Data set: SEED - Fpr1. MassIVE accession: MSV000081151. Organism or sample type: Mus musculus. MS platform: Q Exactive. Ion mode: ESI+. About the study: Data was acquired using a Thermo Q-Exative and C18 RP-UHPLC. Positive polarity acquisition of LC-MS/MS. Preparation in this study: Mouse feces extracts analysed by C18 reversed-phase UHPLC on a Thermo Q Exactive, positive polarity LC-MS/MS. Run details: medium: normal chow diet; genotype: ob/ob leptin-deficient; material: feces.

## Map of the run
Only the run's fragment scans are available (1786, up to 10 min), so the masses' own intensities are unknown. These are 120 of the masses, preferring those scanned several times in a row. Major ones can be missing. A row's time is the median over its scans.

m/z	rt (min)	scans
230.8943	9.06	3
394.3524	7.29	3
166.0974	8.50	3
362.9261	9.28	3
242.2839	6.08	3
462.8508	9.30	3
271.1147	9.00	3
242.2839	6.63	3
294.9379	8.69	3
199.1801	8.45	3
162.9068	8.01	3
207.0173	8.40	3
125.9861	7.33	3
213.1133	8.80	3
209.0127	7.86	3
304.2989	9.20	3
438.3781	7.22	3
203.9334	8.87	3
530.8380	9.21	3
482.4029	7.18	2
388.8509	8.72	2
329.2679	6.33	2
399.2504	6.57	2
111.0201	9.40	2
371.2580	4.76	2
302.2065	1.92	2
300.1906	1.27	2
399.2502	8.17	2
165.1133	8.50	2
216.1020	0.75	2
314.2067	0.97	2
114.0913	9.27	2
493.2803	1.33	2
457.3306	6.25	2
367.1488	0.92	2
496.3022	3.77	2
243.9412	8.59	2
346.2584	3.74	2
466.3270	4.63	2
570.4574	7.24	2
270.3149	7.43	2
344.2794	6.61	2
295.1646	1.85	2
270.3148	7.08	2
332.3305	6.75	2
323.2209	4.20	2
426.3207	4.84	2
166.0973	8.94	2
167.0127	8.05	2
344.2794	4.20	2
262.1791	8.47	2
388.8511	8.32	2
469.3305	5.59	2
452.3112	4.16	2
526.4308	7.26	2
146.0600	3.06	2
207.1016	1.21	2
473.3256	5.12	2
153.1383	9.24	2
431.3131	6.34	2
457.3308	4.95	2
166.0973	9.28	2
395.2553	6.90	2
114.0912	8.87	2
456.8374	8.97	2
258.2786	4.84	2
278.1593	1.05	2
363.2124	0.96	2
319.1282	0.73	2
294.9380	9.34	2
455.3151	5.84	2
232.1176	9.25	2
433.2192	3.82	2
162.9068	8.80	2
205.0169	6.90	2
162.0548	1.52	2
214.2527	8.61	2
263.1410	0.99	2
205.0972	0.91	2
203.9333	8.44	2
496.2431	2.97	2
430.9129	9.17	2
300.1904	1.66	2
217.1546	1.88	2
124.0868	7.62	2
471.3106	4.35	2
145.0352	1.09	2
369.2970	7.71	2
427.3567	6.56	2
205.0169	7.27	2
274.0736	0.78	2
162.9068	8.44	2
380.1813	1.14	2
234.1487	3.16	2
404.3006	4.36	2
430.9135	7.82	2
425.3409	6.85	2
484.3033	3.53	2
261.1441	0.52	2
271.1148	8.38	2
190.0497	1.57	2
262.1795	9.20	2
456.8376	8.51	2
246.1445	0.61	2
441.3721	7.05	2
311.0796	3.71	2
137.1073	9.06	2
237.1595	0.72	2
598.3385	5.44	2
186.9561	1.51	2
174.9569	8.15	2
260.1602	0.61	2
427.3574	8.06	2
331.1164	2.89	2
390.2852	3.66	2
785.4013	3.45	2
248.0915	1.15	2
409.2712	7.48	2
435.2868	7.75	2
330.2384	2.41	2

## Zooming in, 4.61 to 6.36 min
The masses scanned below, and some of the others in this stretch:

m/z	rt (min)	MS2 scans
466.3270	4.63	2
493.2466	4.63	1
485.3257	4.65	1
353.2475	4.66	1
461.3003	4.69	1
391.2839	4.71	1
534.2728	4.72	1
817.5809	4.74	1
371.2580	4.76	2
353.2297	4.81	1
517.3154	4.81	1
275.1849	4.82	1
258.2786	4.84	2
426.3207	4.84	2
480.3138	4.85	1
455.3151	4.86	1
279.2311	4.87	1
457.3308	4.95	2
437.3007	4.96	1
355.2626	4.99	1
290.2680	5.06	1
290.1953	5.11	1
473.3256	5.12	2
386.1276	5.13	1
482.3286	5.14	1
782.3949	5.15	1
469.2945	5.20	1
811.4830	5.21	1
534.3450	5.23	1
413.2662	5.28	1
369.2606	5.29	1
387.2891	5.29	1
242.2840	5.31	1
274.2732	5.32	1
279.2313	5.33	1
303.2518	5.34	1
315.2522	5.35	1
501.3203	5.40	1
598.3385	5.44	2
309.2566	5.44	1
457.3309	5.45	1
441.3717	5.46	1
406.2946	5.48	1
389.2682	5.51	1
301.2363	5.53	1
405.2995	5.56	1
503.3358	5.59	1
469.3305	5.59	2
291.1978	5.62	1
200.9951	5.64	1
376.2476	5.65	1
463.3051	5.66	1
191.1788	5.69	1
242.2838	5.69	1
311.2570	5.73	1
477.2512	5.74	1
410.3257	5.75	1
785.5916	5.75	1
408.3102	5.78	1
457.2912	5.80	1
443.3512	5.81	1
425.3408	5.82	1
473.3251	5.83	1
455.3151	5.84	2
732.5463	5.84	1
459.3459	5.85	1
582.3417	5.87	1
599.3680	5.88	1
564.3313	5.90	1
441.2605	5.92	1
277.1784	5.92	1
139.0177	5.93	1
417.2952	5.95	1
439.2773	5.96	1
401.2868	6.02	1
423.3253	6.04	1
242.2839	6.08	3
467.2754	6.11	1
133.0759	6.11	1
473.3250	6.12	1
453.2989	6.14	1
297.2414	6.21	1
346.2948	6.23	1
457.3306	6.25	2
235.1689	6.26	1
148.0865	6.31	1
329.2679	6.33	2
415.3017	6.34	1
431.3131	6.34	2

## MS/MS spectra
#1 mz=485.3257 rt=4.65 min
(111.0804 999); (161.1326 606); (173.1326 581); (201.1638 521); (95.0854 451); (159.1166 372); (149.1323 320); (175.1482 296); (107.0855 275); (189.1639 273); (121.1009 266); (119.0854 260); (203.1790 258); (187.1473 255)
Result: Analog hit: Asiatic Acid | CC1CCC2(C(=O)O)CCC3(C)C(=CCC4C5(C)CC(O)C(O)C(C)(CO)C5CCC43C)C2C1C | [M+H-H2O]+ | delta +13.9793 | +O -H2. That gives C30H45O5+. The scaffold is a hypothesis.
Peaks:
- 203.1790 C15H23+
- 201.1638 C15H21+
- 189.1639 C14H21+
- 187.1473 C14H19+
- 175.1482 C13H19+
- 173.1326 C13H17+
- 161.1326 C12H17+
- 159.1166 C12H15+
- 149.1323 C11H17+
- 121.1009 C9H13+
- 119.0854 C9H11+
- 107.0855 C8H11+
- 95.0854 C7H11+

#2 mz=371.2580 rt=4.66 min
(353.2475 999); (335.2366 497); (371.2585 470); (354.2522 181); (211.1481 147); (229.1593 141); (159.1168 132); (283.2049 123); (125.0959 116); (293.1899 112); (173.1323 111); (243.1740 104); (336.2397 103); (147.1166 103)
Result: Ion formula C24H35O3+; adduct and structure open. Confidence 1.00. Class: Steroids and steroid derivatives.
Peaks:
- 371.2585 C24H35O3+ (precursor)
- 353.2475 C24H33O2+ (H2O lost)
- 335.2366 C24H31O+ (2 H2O lost)
- 293.1899 C21H25O+
- 283.2049 C20H27O+ (C4H8O2 lost)
- 243.1740 C17H23O+
- 229.1593 C16H21O+
- 211.1481 C16H19+
- 173.1323 C13H17+
- 159.1168 C12H15+
- 147.1166 C11H15+
- 125.0959 C8H13O+

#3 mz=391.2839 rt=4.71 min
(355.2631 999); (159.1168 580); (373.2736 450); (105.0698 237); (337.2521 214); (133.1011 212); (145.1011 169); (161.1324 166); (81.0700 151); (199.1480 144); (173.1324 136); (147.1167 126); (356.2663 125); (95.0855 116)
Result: Ion C24H39O4+, likely [M+H]+ of C24H38O4; structure open. Confidence 0.81.
Possible structures for C24H38O4 [M+H]+ (probability):
- CC(CCC(=O)O)C1CCC2C3CC(=O)C4CC(O)CCC4(C)C3CCC12C, p=0.09
- 3beta,7beta-Dihydroxychol-5-en-24-oic Acid, CC(CCC(=O)O)C1CCC2C3C(O)C=C4CC(O)CCC4(C)C3CCC12C, p=0.05
- not listed, p=0.86
Peaks:
- 373.2736 C24H37O3+ (H2O lost)
- 355.2631 C24H35O2+ (2 H2O lost)
- 337.2521 C24H33O+ (3 H2O lost)
- 199.1480 C15H19+
- 173.1324 C13H17+
- 161.1324 C12H17+
- 159.1168 C12H15+
- 147.1167 C11H15+
- 145.1011 C11H13+
- 133.1011 C10H13+
- 105.0698 C8H9+
- 95.0855 C7H11+
- 81.0700 C6H9+

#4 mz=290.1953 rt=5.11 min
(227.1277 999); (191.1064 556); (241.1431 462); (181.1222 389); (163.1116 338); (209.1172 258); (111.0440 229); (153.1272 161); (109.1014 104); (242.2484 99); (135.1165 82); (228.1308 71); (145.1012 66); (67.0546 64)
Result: Level 3: related to the [M+NH4]+ ion of 4-Oxododecanedioic acid, O=C(O)CCCCCCCC(=O)CCC(=O)O, with +C2H4 (+28.0313 Da). That gives C14H24O5 ([M+NH4]+). The formula is firmer than the structure.
Peaks:
- 227.1277 C12H19O4+
- 209.1172 C12H17O3+
- 191.1064 C12H15O2+
- 181.1222 C11H17O2+
- 163.1116 C11H15O+
- 153.1272 C10H17O+
- 145.1012 C11H13+
- 135.1165 C10H15+
- 111.0440 C6H7O2+
- 109.1014 C8H13+

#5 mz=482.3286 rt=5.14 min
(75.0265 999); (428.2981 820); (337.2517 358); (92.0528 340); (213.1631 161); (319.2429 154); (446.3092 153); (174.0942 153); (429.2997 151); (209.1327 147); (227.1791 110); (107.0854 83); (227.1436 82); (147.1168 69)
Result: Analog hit: Met-CA | CSCCC(NC(=O)CCC(C)C1CCC2C3C(O)CC4CC(O)CCC4(C)C3CC(O)C12C)C(=O)O | [M+H]+ | delta -58.0055 | -C2H2O2. Ion C27H48NO4S+, neutral C27H47NO4S. The scaffold is a hypothesis.
Peaks:
- 446.3092 C27H44NO2S+ (2 H2O lost)
- 428.2981 C27H42NOS+ (3 H2O lost)
- 337.2517 C24H33O+
- 319.2429 C24H31+
- 227.1791 C17H23+
- 227.1436 C16H19O+
- 213.1631 C16H21+
- 209.1327 C16H17+
- 174.0942 C8H16NOS+
- 147.1168 C11H15+
- 107.0854 C8H11+
- 92.0528 C3H10NS+
- 75.0265 C3H7S+

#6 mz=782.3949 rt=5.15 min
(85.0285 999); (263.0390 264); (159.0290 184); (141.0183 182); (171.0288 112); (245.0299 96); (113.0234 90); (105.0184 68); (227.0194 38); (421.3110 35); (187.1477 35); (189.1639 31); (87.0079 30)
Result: Ion C39H60NO15+, likely [M+NH4]+ of C39H56O15; structure open. Confidence 0.91.
Peaks:
- 263.0390 C9H11O9+
- 245.0299 C9H9O8+
- 171.0288 C7H7O5+
- 159.0290 C6H7O5+
- 141.0183 C6H5O4+
- 113.0234 C5H5O3+
- 105.0184 C3H5O4+
- 85.0285 C4H5O2+

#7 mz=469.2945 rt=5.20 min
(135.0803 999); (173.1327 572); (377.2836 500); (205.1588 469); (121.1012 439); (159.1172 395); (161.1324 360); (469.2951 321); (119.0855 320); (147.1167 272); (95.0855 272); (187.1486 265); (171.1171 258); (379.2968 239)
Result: Ion formula C29H41O5+; adduct and structure open. Confidence 0.92.
Peaks:
- 469.2951 C29H41O5+ (precursor)
- 377.2836 C27H37O+ (C2H4O4 lost)
- 205.1588 C14H21O+
- 187.1486 C14H19+
- 173.1327 C13H17+
- 171.1171 C13H15+
- 161.1324 C12H17+
- 159.1172 C12H15+
- 147.1167 C11H15+
- 135.0803 C9H11O+
- 121.1012 C9H13+
- 119.0855 C9H11+
- 95.0855 C7H11+

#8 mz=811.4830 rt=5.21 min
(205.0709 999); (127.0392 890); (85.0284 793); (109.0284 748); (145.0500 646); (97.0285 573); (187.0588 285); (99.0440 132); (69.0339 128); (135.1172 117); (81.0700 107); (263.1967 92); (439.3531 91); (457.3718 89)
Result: Ion C43H71O14+, likely [M+H]+ of C43H70O14; structure open. Confidence 0.94. Class: Prenol lipids.
Peaks:
- 205.0709 C8H13O6+
- 145.0500 C6H9O4+
- 135.1172 C10H15+
- 127.0392 C6H7O3+
- 109.0284 C6H5O2+
- 99.0440 C5H7O2+
- 97.0285 C5H5O2+
- 85.0284 C4H5O2+
- 81.0700 C6H9+
- 69.0339 C4H5O+

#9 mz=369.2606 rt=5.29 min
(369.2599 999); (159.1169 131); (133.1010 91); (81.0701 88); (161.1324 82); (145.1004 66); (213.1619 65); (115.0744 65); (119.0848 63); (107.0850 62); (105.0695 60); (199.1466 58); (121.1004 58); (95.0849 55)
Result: Ion C19H38NaO5+, likely [M+Na]+ of C19H38O5; structure open. Another ion of the same compound would help confirm this. Confidence 0.92.
Peaks:
- 369.2599 C19H38NaO5+ (precursor)
- 161.1324 C12H17+
- 159.1169 C12H15+
- 145.1004 C11H13+
- 133.1010 C10H13+
- 121.1004 C9H13+
- 119.0848 C9H11+
- 115.0744 C6H11O2+
- 107.0850 C8H11+
- 105.0695 C8H9+
- 95.0849 C7H11+
- 81.0701 C6H9+

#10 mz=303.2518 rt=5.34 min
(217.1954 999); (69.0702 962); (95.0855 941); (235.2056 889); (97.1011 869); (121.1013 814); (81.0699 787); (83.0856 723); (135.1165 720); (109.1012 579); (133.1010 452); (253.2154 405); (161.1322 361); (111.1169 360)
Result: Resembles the [M+H]+ spectrum of Nephrosteranic acid (CCCCCCCCCCCC1OC(=O)C(C)C1C(=O)O, m/z 299.2217); the precursor differs by +H4. Formula C17H34O4, [M+H]+. The link is tentative.
Peaks:
- 235.2056 C16H27O+
- 217.1954 C16H25+
- 161.1322 C12H17+
- 135.1165 C10H15+
- 133.1010 C10H13+
- 121.1013 C9H13+
- 111.1169 C8H15+
- 109.1012 C8H13+
- 97.1011 C7H13+
- 95.0855 C7H11+
- 83.0856 C6H11+
- 81.0699 C6H9+
- 69.0702 C5H9+

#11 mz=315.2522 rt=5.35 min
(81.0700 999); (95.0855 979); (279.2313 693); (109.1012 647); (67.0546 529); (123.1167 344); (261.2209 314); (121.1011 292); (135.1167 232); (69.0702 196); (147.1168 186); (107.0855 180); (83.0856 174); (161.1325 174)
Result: Ion C18H35O4+, likely [M+H]+ of C18H34O4; structure open. Confidence 0.81.
Possible structures for C18H34O4 [M+H]+ (probability):
- 18-hydroxy-(9,10)-epoxy-octadecanoate, O=C(O)CCCCCCCC1OC1CCCCCCCCO, p=0.10
- not listed, p=0.90
Peaks:
- 279.2313 C18H31O2+ (2 H2O lost)
- 261.2209 C18H29O+ (3 H2O lost)
- 161.1325 C12H17+
- 147.1168 C11H15+
- 135.1167 C10H15+
- 123.1167 C9H15+
- 121.1011 C9H13+
- 109.1012 C8H13+
- 107.0855 C8H11+
- 95.0855 C7H11+
- 83.0856 C6H11+
- 81.0700 C6H9+
- 69.0702 C5H9+
- 67.0546 C5H7+

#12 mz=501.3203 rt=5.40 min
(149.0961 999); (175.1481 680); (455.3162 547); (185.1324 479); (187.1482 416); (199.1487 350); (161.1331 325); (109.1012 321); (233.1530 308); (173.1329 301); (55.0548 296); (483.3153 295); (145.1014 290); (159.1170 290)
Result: Ion formula C30H45O6+; adduct and structure open. Confidence 1.00.
Peaks:
- 455.3162 C29H43O4+ (CH2O2 lost)
- 233.1530 C15H21O2+
- 199.1487 C15H19+
- 187.1482 C14H19+
- 185.1324 C14H17+
- 175.1481 C13H19+
- 173.1329 C13H17+
- 161.1331 C12H17+
- 159.1170 C12H15+
- 149.0961 C10H13O+
- 145.1014 C11H13+
- 109.1012 C8H13+
- 55.0548 C4H7+

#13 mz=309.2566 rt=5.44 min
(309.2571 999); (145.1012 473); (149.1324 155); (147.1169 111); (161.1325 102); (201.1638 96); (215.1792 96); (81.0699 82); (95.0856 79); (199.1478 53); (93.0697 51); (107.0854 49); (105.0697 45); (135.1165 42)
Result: Ion formula C23H33+; adduct and structure open. Possibly formed in the source. Confidence 0.90.
Peaks:
- 309.2571 C23H33+ (precursor)
- 215.1792 C16H23+ (C7H10 lost)
- 201.1638 C15H21+
- 199.1478 C15H19+
- 161.1325 C12H17+
- 149.1324 C11H17+
- 147.1169 C11H15+
- 145.1012 C11H13+
- 135.1165 C10H15+
- 107.0854 C8H11+
- 105.0697 C8H9+
- 95.0856 C7H11+
- 93.0697 C7H9+
- 81.0699 C6H9+

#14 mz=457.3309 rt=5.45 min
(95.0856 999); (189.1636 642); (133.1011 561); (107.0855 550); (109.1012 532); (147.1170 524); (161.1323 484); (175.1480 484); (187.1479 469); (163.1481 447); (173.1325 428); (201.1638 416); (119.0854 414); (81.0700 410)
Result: Level 3: related to the [M+H]+ ion of Betulonic acid, C=C(C)C1CCC2(C(=O)O)CCC3(C)C(CCC4C5(C)CCC(=O)C(C)(C)C5CCC43C)C12, with +O -CH2 (+1.9793 Da). Formula C29H44O4, [M+H]+. The formula is firmer than the structure.
Peaks:
- 201.1638 C15H21+
- 189.1636 C14H21+
- 187.1479 C14H19+
- 175.1480 C13H19+
- 173.1325 C13H17+
- 163.1481 C12H19+
- 161.1323 C12H17+
- 147.1170 C11H15+
- 133.1011 C10H13+
- 119.0854 C9H11+
- 109.1012 C8H13+
- 107.0855 C8H11+
- 95.0856 C7H11+
- 81.0700 C6H9+

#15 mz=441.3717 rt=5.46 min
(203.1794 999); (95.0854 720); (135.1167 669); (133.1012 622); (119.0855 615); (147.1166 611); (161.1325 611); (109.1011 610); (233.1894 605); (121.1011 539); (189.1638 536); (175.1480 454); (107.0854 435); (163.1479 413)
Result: Ion formula C30H49O2+; adduct and structure open. Confidence 1.00.
Peaks:
- 233.1894 C16H25O+
- 203.1794 C15H23+
- 189.1638 C14H21+
- 175.1480 C13H19+
- 163.1479 C12H19+
- 161.1325 C12H17+
- 147.1166 C11H15+
- 135.1167 C10H15+
- 133.1012 C10H13+
- 121.1011 C9H13+
- 119.0855 C9H11+
- 109.1011 C8H13+
- 107.0854 C8H11+
- 95.0854 C7H11+

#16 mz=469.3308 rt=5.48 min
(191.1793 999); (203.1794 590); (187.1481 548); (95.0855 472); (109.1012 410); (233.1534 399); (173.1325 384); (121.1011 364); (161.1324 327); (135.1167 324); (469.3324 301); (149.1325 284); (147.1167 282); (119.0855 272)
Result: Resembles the [M+H-H2O]+ spectrum of 3-O-acetyl-11-hydroxy-beta-boswellic acid (CC(=O)OC1CCC2(C)C(CCC3(C)C2C(O)C=C2C4C(C)C(C)CCC4(C)CCC23C)C1(C)C(=O)O, m/z 497.3625); the precursor differs by -C2H4. Ion formula C30H45O4+. The scaffold is a hypothesis.
Peaks:
- 469.3324 C30H45O4+ (precursor)
- 233.1534 C15H21O2+
- 203.1794 C15H23+
- 191.1793 C14H23+
- 187.1481 C14H19+
- 173.1325 C13H17+
- 161.1324 C12H17+
- 149.1325 C11H17+
- 147.1167 C11H15+
- 135.1167 C10H15+
- 121.1011 C9H13+
- 119.0855 C9H11+
- 109.1012 C8H13+
- 95.0855 C7H11+

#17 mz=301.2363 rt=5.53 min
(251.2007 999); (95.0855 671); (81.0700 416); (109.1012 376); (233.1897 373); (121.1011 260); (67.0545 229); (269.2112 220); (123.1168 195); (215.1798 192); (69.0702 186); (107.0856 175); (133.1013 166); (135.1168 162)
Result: Ion C17H33O4+, likely [M+H]+ of C17H32O4; structure open. Confidence 0.98.
Possible structures for C17H32O4 [M+H]+ (probability):
- methyl 16-hydroxy-9-oxohexadecanoate, COC(=O)CCCCCCCC(=O)CCCCCCCO, p=0.49
- methyl 16-hydroxy-8-oxohexadecanoate, COC(=O)CCCCCCC(=O)CCCCCCCCO, p=0.05
- not listed, p=0.46
Peaks:
- 269.2112 C16H29O3+ (CH4O lost)
- 251.2007 C16H27O2+
- 233.1897 C16H25O+
- 215.1798 C16H23+
- 135.1168 C10H15+
- 133.1013 C10H13+
- 123.1168 C9H15+
- 121.1011 C9H13+
- 109.1012 C8H13+
- 107.0856 C8H11+
- 95.0855 C7H11+
- 81.0700 C6H9+
- 69.0702 C5H9+
- 67.0545 C5H7+

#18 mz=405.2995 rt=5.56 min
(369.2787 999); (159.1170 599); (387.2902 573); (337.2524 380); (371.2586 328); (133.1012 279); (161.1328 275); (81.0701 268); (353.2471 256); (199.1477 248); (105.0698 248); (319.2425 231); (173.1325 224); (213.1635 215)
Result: C25H40O4, [M+H]+: COC(=O)CCC(C)C1CCC2C3CC(=O)C4CC(O)CCC4(C)C3CCC12C or an isomer (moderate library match).
Peaks:
- 387.2902 C25H39O3+ (H2O lost)
- 369.2787 C25H37O2+ (2 H2O lost)
- 337.2524 C24H33O+
- 319.2425 C24H31+
- 213.1635 C16H21+
- 199.1477 C15H19+
- 173.1325 C13H17+
- 161.1328 C12H17+
- 159.1170 C12H15+
- 133.1012 C10H13+
- 105.0698 C8H9+
- 81.0701 C6H9+

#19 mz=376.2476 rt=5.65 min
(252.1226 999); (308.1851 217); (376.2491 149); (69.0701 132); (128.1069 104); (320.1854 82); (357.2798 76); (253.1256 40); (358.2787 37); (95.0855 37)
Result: Ion formula C22H34NO4+; adduct and structure open. Confidence 0.97.
Peaks:
- 376.2491 C22H34NO4+ (precursor)
- 320.1854 C18H26NO4+ (C4H8 lost)
- 308.1851 C17H26NO4+ (C5H8 lost)
- 252.1226 C13H18NO4+
- 128.1069 C7H14NO+
- 69.0701 C5H9+

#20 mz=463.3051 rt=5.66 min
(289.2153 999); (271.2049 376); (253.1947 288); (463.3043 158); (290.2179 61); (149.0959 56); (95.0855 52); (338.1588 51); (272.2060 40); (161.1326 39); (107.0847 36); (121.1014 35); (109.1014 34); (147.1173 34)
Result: Ion C27H43O6+, likely [M+H]+ of C27H42O6; structure open. Confidence 0.95.
Peaks:
- 463.3043 C27H43O6+ (precursor)
- 289.2153 C19H29O2+
- 271.2049 C19H27O+
- 253.1947 C19H25+
- 149.0959 C10H13O+
- 95.0855 C7H11+

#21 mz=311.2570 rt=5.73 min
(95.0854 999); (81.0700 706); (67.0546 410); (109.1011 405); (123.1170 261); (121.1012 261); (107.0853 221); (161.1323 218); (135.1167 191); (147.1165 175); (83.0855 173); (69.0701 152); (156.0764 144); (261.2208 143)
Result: Ion formula C19H35O3+; adduct and structure open. Confidence 1.00.
Peaks:
- 261.2208 C18H29O+
- 161.1323 C12H17+
- 147.1165 C11H15+
- 135.1167 C10H15+
- 123.1170 C9H15+
- 121.1012 C9H13+
- 109.1011 C8H13+
- 107.0853 C8H11+
- 95.0854 C7H11+
- 83.0855 C6H11+
- 81.0700 C6H9+
- 69.0701 C5H9+
- 67.0546 C5H7+

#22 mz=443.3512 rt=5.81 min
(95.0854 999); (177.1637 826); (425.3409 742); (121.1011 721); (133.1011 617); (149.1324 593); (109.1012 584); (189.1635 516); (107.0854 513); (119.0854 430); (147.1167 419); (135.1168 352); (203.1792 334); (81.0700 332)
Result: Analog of Soyaspongenol C (CC1(C)C=CC2(C)CCC3(C)C(=CCC4C5(C)CCC(O)C(C)(CO)C5CCC43C)C2C1); mass difference +1.9793, +O -CH2. So [M+H]+ of C29H46O3. The link is tentative.
Peaks:
- 425.3409 C29H45O2+ (H2O lost)
- 203.1792 C15H23+
- 189.1635 C14H21+
- 177.1637 C13H21+
- 149.1324 C11H17+
- 147.1167 C11H15+
- 135.1168 C10H15+
- 133.1011 C10H13+
- 121.1011 C9H13+
- 119.0854 C9H11+
- 109.1012 C8H13+
- 107.0854 C8H11+
- 95.0854 C7H11+
- 81.0700 C6H9+

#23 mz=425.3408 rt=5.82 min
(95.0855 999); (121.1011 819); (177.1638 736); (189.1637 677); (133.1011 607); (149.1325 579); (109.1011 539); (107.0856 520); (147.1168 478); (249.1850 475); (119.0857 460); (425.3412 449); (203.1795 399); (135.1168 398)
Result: Appears at about the same time as scan 22, and together they fit one molecule, C29H46O3, as [M+H]+ there and [M+H-H2O]+ here. The ion is then C29H45O2+.
Peaks:
- 425.3412 C29H45O2+ (precursor)
- 249.1850 C16H25O2+
- 203.1795 C15H23+
- 189.1637 C14H21+
- 177.1638 C13H21+
- 149.1325 C11H17+
- 147.1168 C11H15+
- 135.1168 C10H15+
- 133.1011 C10H13+
- 121.1011 C9H13+
- 119.0857 C9H11+
- 109.1011 C8H13+
- 107.0856 C8H11+
- 95.0855 C7H11+

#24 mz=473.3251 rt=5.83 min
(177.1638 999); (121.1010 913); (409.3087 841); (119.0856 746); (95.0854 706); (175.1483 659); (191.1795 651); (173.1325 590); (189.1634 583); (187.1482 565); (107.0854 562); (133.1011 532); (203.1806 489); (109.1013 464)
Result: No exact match. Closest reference: Platanic acid, CC(=O)C1CCC2(C(=O)O)CCC3(C)C(CCC4C5(C)CCC(O)C(C)(C)C5CCC43C)C12 ([M+H]+ 459.3469), shifted by +13.9793 (+O -H2). Ion C29H45O5+, neutral C29H44O5. Reads as CH2 oxidized to a carbonyl. The link is tentative.
Peaks:
- 409.3087 C28H41O2+ (CH2O2 + H2O lost)
- 191.1795 C14H23+
- 189.1634 C14H21+
- 187.1482 C14H19+
- 177.1638 C13H21+
- 175.1483 C13H19+
- 173.1325 C13H17+
- 133.1011 C10H13+
- 121.1010 C9H13+
- 119.0856 C9H11+
- 109.1013 C8H13+
- 107.0854 C8H11+
- 95.0854 C7H11+

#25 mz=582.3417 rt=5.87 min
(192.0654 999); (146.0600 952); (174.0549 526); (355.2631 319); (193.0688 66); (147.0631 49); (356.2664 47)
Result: Ion C34H48NO7+, likely [M+H]+ of C34H47NO7; structure open. Confidence 0.96.
Possible structures for C34H47NO7 [M+H]+ (probability):
- CC(CCC(=O)O)C1CCC2C3C(O)CC4CC(OC(=O)CC5C(=O)Nc6ccccc65)CCC4(C)C3CC(O)C12C (in silico), p=0.17
- not listed, p=0.83
Peaks:
- 355.2631 C24H35O2+
- 192.0654 C10H10NO3+
- 174.0549 C10H8NO2+
- 146.0600 C9H8NO+

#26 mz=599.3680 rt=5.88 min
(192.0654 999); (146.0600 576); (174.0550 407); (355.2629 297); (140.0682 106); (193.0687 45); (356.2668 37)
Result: Appears at about the same time as scan 25, and together they fit one molecule, C34H47NO7, as [M+H]+ there and [M+NH4]+ here. So this ion is probably C34H51N2O7+.
Possible structures for C34H47NO7 [M+NH4]+ (probability):
- CC(CCC(=O)O)C1CCC2C3C(O)CC4CC(OC(=O)CC5C(=O)Nc6ccccc65)CCC4(C)C3CC(O)C12C (in silico), p=0.15
- not listed, p=0.85
Peaks:
- 355.2629 C24H35O2+
- 192.0654 C10H10NO3+
- 174.0550 C10H8NO2+
- 146.0600 C9H8NO+

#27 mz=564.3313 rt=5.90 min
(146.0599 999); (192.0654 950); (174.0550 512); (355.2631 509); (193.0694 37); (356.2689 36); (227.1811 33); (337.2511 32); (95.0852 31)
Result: Elutes with scan 25, and together they fit one molecule, C34H47NO7, as [M+H]+ there and [M+H-H2O]+ here. So this ion is probably C34H46NO6+.
Possible structures for C34H45NO6 [M+H]+ (probability):
- CC(CCC(=O)O)C1CCC2C3C(=O)CC4CC(OC(=O)CC5C(=O)Nc6ccccc65)CCC4(C)C3CCC12C (in silico), p=0.14
- CC(CCC(=O)O)C1CCC2C3CCC4CC(OC(=O)CC5C(=O)Nc6ccccc65)CCC4(C)C3CC(=O)C12C (in silico), p=0.05
- not listed, p=0.81
Peaks:
- 355.2631 C24H35O2+
- 192.0654 C10H10NO3+
- 174.0550 C10H8NO2+
- 146.0599 C9H8NO+

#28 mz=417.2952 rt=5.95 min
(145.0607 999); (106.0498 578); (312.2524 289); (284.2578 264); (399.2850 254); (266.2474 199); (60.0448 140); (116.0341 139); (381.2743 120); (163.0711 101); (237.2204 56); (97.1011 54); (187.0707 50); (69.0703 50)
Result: Ion C21H41N2O6+, likely [M+H]+ of C21H40N2O6; structure open. Confidence 1.00.
Possible structures for C21H40N2O6 [M+H]+ (probability):
- CCCCCCCCCCCCCC(O)CC(=O)NCC(=O)NC(CO)C(=O)O (in silico), p=0.15
- CC(C)CCCCCCCCCCC(O)CC(=O)NCC(=O)NC(CO)C(=O)O (in silico), p=0.06
- not listed, p=0.79
Peaks:
- 399.2850 C21H39N2O5+ (H2O lost)
- 381.2743 C21H37N2O4+ (2 H2O lost)
- 312.2524 C18H34NO3+
- 284.2578 C17H34NO2+
- 266.2474 C17H32NO+
- 237.2204 C16H29O+
- 187.0707 C7H11N2O4+
- 163.0711 C5H11N2O4+
- 145.0607 C5H9N2O3+
- 116.0341 C4H6NO3+
- 106.0498 C3H8NO3+
- 97.1011 C7H13+
- 69.0703 C5H9+
- 60.0448 C2H6NO+

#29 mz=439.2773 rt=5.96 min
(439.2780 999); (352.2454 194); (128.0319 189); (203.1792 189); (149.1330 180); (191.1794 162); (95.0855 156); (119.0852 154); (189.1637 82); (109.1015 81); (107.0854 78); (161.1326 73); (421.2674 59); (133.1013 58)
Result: Elutes with scan 28, and together they fit one molecule, C21H40N2O6, as [M+H]+ there and [M+Na]+ here. So this ion is probably C21H40N2NaO6+.
Peaks:
- 439.2780 C21H40N2NaO6+ (precursor)
- 421.2674 C21H38N2NaO5+ (H2O lost)
- 352.2454 C18H35NNaO4+ (C3H5NO2 lost)
- 203.1792 C15H23+
- 191.1794 C14H23+
- 189.1637 C14H21+
- 161.1326 C12H17+
- 149.1330 C11H17+
- 133.1013 C10H13+
- 128.0319 C3H7NNaO3+
- 119.0852 C9H11+
- 109.1015 C8H13+
- 107.0854 C8H11+
- 95.0855 C7H11+

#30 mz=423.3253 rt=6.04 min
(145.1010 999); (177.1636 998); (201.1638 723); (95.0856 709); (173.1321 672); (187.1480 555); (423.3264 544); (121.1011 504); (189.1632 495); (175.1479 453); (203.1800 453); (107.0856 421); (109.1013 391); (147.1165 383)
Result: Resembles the [M+H-H2O]+ spectrum of 3-Hydroxy-11-ursen-28,13-olide (CC1CCC23CCC4(C)C5(C)CCC6C(C)(C)C(O)CCC6(C)C5C=CC4(OC2=O)C3C1C, m/z 437.3414); the precursor differs by -CH2. That gives C29H43O2+. The link is tentative.
Peaks:
- 423.3264 C29H43O2+ (precursor)
- 203.1800 C15H23+
- 201.1638 C15H21+
- 189.1632 C14H21+
- 187.1480 C14H19+
- 177.1636 C13H21+
- 175.1479 C13H19+
- 173.1321 C13H17+
- 147.1165 C11H15+
- 145.1010 C11H13+
- 121.1011 C9H13+
- 109.1013 C8H13+
- 107.0856 C8H11+
- 95.0856 C7H11+

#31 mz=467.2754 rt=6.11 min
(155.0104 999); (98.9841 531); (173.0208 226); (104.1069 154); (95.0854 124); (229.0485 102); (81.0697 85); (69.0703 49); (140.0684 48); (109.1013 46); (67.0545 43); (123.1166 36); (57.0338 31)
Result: Ion formula C22H44O8P+; adduct and structure open. Confidence 0.99.
Peaks:
- 173.0208 C3H10O6P+
- 155.0104 C3H8O5P+
- 109.1013 C8H13+
- 98.9841 H4O4P+
- 95.0854 C7H11+
- 81.0697 C6H9+
- 69.0703 C5H9+
- 67.0545 C5H7+

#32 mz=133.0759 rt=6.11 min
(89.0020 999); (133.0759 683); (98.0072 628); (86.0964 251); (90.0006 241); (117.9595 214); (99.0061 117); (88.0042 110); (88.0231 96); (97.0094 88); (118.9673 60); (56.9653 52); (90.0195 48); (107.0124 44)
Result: Ion formula probably C8H9N2+. The call may need more than this one scan. Some main peaks are unassigned, so the spectrum may be mixed.

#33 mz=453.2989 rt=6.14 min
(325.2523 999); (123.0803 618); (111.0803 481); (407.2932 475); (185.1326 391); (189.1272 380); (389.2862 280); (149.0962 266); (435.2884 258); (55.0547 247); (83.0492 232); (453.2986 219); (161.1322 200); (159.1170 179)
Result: Ion formula C29H41O4+; adduct and structure open. Confidence 1.00.
Peaks:
- 453.2986 C29H41O4+ (precursor)
- 435.2884 C29H39O3+ (H2O lost)
- 407.2932 C28H39O2+ (CH2O2 lost)
- 325.2523 C23H33O+
- 189.1272 C13H17O+
- 185.1326 C14H17+
- 161.1322 C12H17+
- 159.1170 C12H15+
- 149.0962 C10H13O+
- 123.0803 C8H11O+
- 111.0803 C7H11O+
- 83.0492 C5H7O+
- 55.0547 C4H7+

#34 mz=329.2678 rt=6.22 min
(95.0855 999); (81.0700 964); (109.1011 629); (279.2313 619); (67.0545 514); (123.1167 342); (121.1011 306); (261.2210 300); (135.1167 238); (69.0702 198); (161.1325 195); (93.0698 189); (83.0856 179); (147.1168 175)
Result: Ion C19H37O4+, likely [M+H]+ of C19H36O4; structure open. Confidence 0.87.
Peaks:
- 279.2313 C18H31O2+
- 261.2210 C18H29O+
- 161.1325 C12H17+
- 147.1168 C11H15+
- 135.1167 C10H15+
- 123.1167 C9H15+
- 121.1011 C9H13+
- 109.1011 C8H13+
- 95.0855 C7H11+
- 93.0698 C7H9+
- 83.0856 C6H11+
- 81.0700 C6H9+
- 69.0702 C5H9+
- 67.0545 C5H7+

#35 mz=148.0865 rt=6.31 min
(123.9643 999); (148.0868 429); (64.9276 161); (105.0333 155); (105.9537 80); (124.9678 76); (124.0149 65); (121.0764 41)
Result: Ion formula probably C8H10N3+. A better scan would help confirm this. Some main peaks are unassigned, so the spectrum may be mixed.

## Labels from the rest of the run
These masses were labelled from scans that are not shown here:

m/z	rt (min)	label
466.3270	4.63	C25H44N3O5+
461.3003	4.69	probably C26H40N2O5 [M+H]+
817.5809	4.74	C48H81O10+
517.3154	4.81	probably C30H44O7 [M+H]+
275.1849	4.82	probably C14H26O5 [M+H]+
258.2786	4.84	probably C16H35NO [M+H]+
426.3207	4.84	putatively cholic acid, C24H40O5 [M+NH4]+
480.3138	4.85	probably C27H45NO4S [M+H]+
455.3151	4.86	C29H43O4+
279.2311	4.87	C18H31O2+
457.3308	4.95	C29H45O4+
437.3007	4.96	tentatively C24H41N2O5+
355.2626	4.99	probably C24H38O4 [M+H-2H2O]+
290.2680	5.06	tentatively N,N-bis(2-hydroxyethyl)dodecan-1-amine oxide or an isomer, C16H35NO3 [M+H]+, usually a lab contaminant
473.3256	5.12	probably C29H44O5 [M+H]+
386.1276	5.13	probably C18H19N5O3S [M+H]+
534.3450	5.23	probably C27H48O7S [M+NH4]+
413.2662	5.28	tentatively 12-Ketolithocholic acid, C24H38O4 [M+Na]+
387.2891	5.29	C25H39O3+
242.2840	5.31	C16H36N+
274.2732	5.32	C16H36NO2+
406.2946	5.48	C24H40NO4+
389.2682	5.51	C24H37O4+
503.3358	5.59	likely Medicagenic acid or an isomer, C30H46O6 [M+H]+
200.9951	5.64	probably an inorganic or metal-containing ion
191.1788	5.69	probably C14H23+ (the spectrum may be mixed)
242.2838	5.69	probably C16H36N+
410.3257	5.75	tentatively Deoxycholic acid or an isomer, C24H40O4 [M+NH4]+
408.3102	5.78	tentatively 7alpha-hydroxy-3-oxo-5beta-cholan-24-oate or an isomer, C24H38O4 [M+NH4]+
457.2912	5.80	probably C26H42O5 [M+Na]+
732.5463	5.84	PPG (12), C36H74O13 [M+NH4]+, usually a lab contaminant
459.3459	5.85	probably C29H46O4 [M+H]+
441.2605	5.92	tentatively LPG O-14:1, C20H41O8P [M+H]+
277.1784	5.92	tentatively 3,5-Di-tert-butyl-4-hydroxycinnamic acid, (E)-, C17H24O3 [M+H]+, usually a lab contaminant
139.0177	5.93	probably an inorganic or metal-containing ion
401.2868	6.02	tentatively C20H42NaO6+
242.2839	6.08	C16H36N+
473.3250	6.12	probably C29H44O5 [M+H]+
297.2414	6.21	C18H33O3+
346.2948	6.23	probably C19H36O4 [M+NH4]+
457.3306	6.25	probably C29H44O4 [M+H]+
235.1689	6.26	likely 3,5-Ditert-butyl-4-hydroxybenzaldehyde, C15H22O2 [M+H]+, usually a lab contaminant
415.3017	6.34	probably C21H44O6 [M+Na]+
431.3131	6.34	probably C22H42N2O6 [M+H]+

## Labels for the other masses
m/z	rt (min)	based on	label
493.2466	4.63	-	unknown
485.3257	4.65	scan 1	C30H45O5+
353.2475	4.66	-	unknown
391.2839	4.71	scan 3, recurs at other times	probably C24H38O4 [M+H]+ (perhaps background, or a peak's tail)
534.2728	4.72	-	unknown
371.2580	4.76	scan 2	C24H35O3+
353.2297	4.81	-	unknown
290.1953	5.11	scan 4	probably C14H24O5 [M+NH4]+
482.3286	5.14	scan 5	probably C27H47NO4S [M+H]+
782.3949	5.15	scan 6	probably C39H56O15 [M+NH4]+
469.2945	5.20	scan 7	C29H41O5+
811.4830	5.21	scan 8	probably C43H70O14 [M+H]+
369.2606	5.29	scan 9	probably C19H38O5 [M+Na]+
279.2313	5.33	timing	probably [M+H-2H2O]+ of the molecule that gives 315.2522 (C18H34O4)
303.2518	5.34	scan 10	probably C17H34O4 [M+H]+
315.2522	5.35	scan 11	probably C18H34O4 [M+H]+
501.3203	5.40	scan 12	C30H45O6+
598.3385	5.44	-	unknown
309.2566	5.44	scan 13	probably C23H33+
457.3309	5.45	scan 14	probably C29H44O4 [M+H]+
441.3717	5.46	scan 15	C30H49O2+
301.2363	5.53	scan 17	probably C17H32O4 [M+H]+
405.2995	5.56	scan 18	tentatively COC(=O)CCC(C)C1CCC2C3CC(=O)C4CC(O)CCC4(C)C3CCC12C or an isomer, C25H40O4 [M+H]+
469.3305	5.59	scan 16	C30H45O4+
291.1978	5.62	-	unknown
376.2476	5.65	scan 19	C22H34NO4+
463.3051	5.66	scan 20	probably C27H42O6 [M+H]+
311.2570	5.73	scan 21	C19H35O3+
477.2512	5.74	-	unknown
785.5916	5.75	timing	probably [2M+H]+ of the molecule that gives 410.3257 (tentatively Deoxycholic acid or an isomer)
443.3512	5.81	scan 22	probably C29H46O3 [M+H]+
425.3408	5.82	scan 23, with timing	probably [M+H-H2O]+ of the molecule that gives 443.3512 (C29H46O3)
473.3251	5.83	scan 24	probably C29H44O5 [M+H]+
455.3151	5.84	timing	probably [M+H-H2O]+ of the molecule that gives 473.3251 (C29H44O5)
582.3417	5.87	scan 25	probably C34H47NO7 [M+H]+
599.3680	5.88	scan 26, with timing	probably [M+NH4]+ of the molecule that gives 582.3417 (C34H47NO7)
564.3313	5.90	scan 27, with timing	probably [M+H-H2O]+ of the molecule that gives 582.3417 (C34H47NO7)
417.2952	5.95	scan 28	probably C21H40N2O6 [M+H]+
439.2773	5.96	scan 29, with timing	probably [M+Na]+ of the molecule that gives 417.2952 (C21H40N2O6)
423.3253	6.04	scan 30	C29H43O2+
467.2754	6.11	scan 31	C22H44O8P+
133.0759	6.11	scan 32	tentatively C8H9N2+ (the spectrum may be mixed)
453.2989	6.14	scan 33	C29H41O4+
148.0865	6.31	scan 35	tentatively C8H10N3+ (the spectrum may be mixed)
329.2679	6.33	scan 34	probably C19H36O4 [M+H]+

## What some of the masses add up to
- At 5.35 min, 2 masses probably come from one molecule, C18H34O4: 315.2522 [M+H]+ and 279.2313 [M+H-2H2O]+.
- At 5.75 min, 2 masses probably come from one molecule, tentatively Deoxycholic acid or an isomer (C24H40O4): 410.3257 [M+NH4]+ and 785.5916 [2M+H]+.
- At 5.81 min, 2 masses probably come from one molecule, C29H46O3: 443.3512 [M+H]+ and 425.3408 [M+H-H2O]+.
- At 5.83 min, 2 masses probably come from one molecule, C29H44O5: 473.3251 [M+H]+ and 455.3151 [M+H-H2O]+.
- At 5.87 min, 3 masses probably come from one molecule, C34H47NO7: 582.3417 [M+H]+, 599.3680 [M+NH4]+ and 564.3313 [M+H-H2O]+.
- At 5.95 min, 2 masses probably come from one molecule, C21H40N2O6: 417.2952 [M+H]+ and 439.2773 [M+Na]+.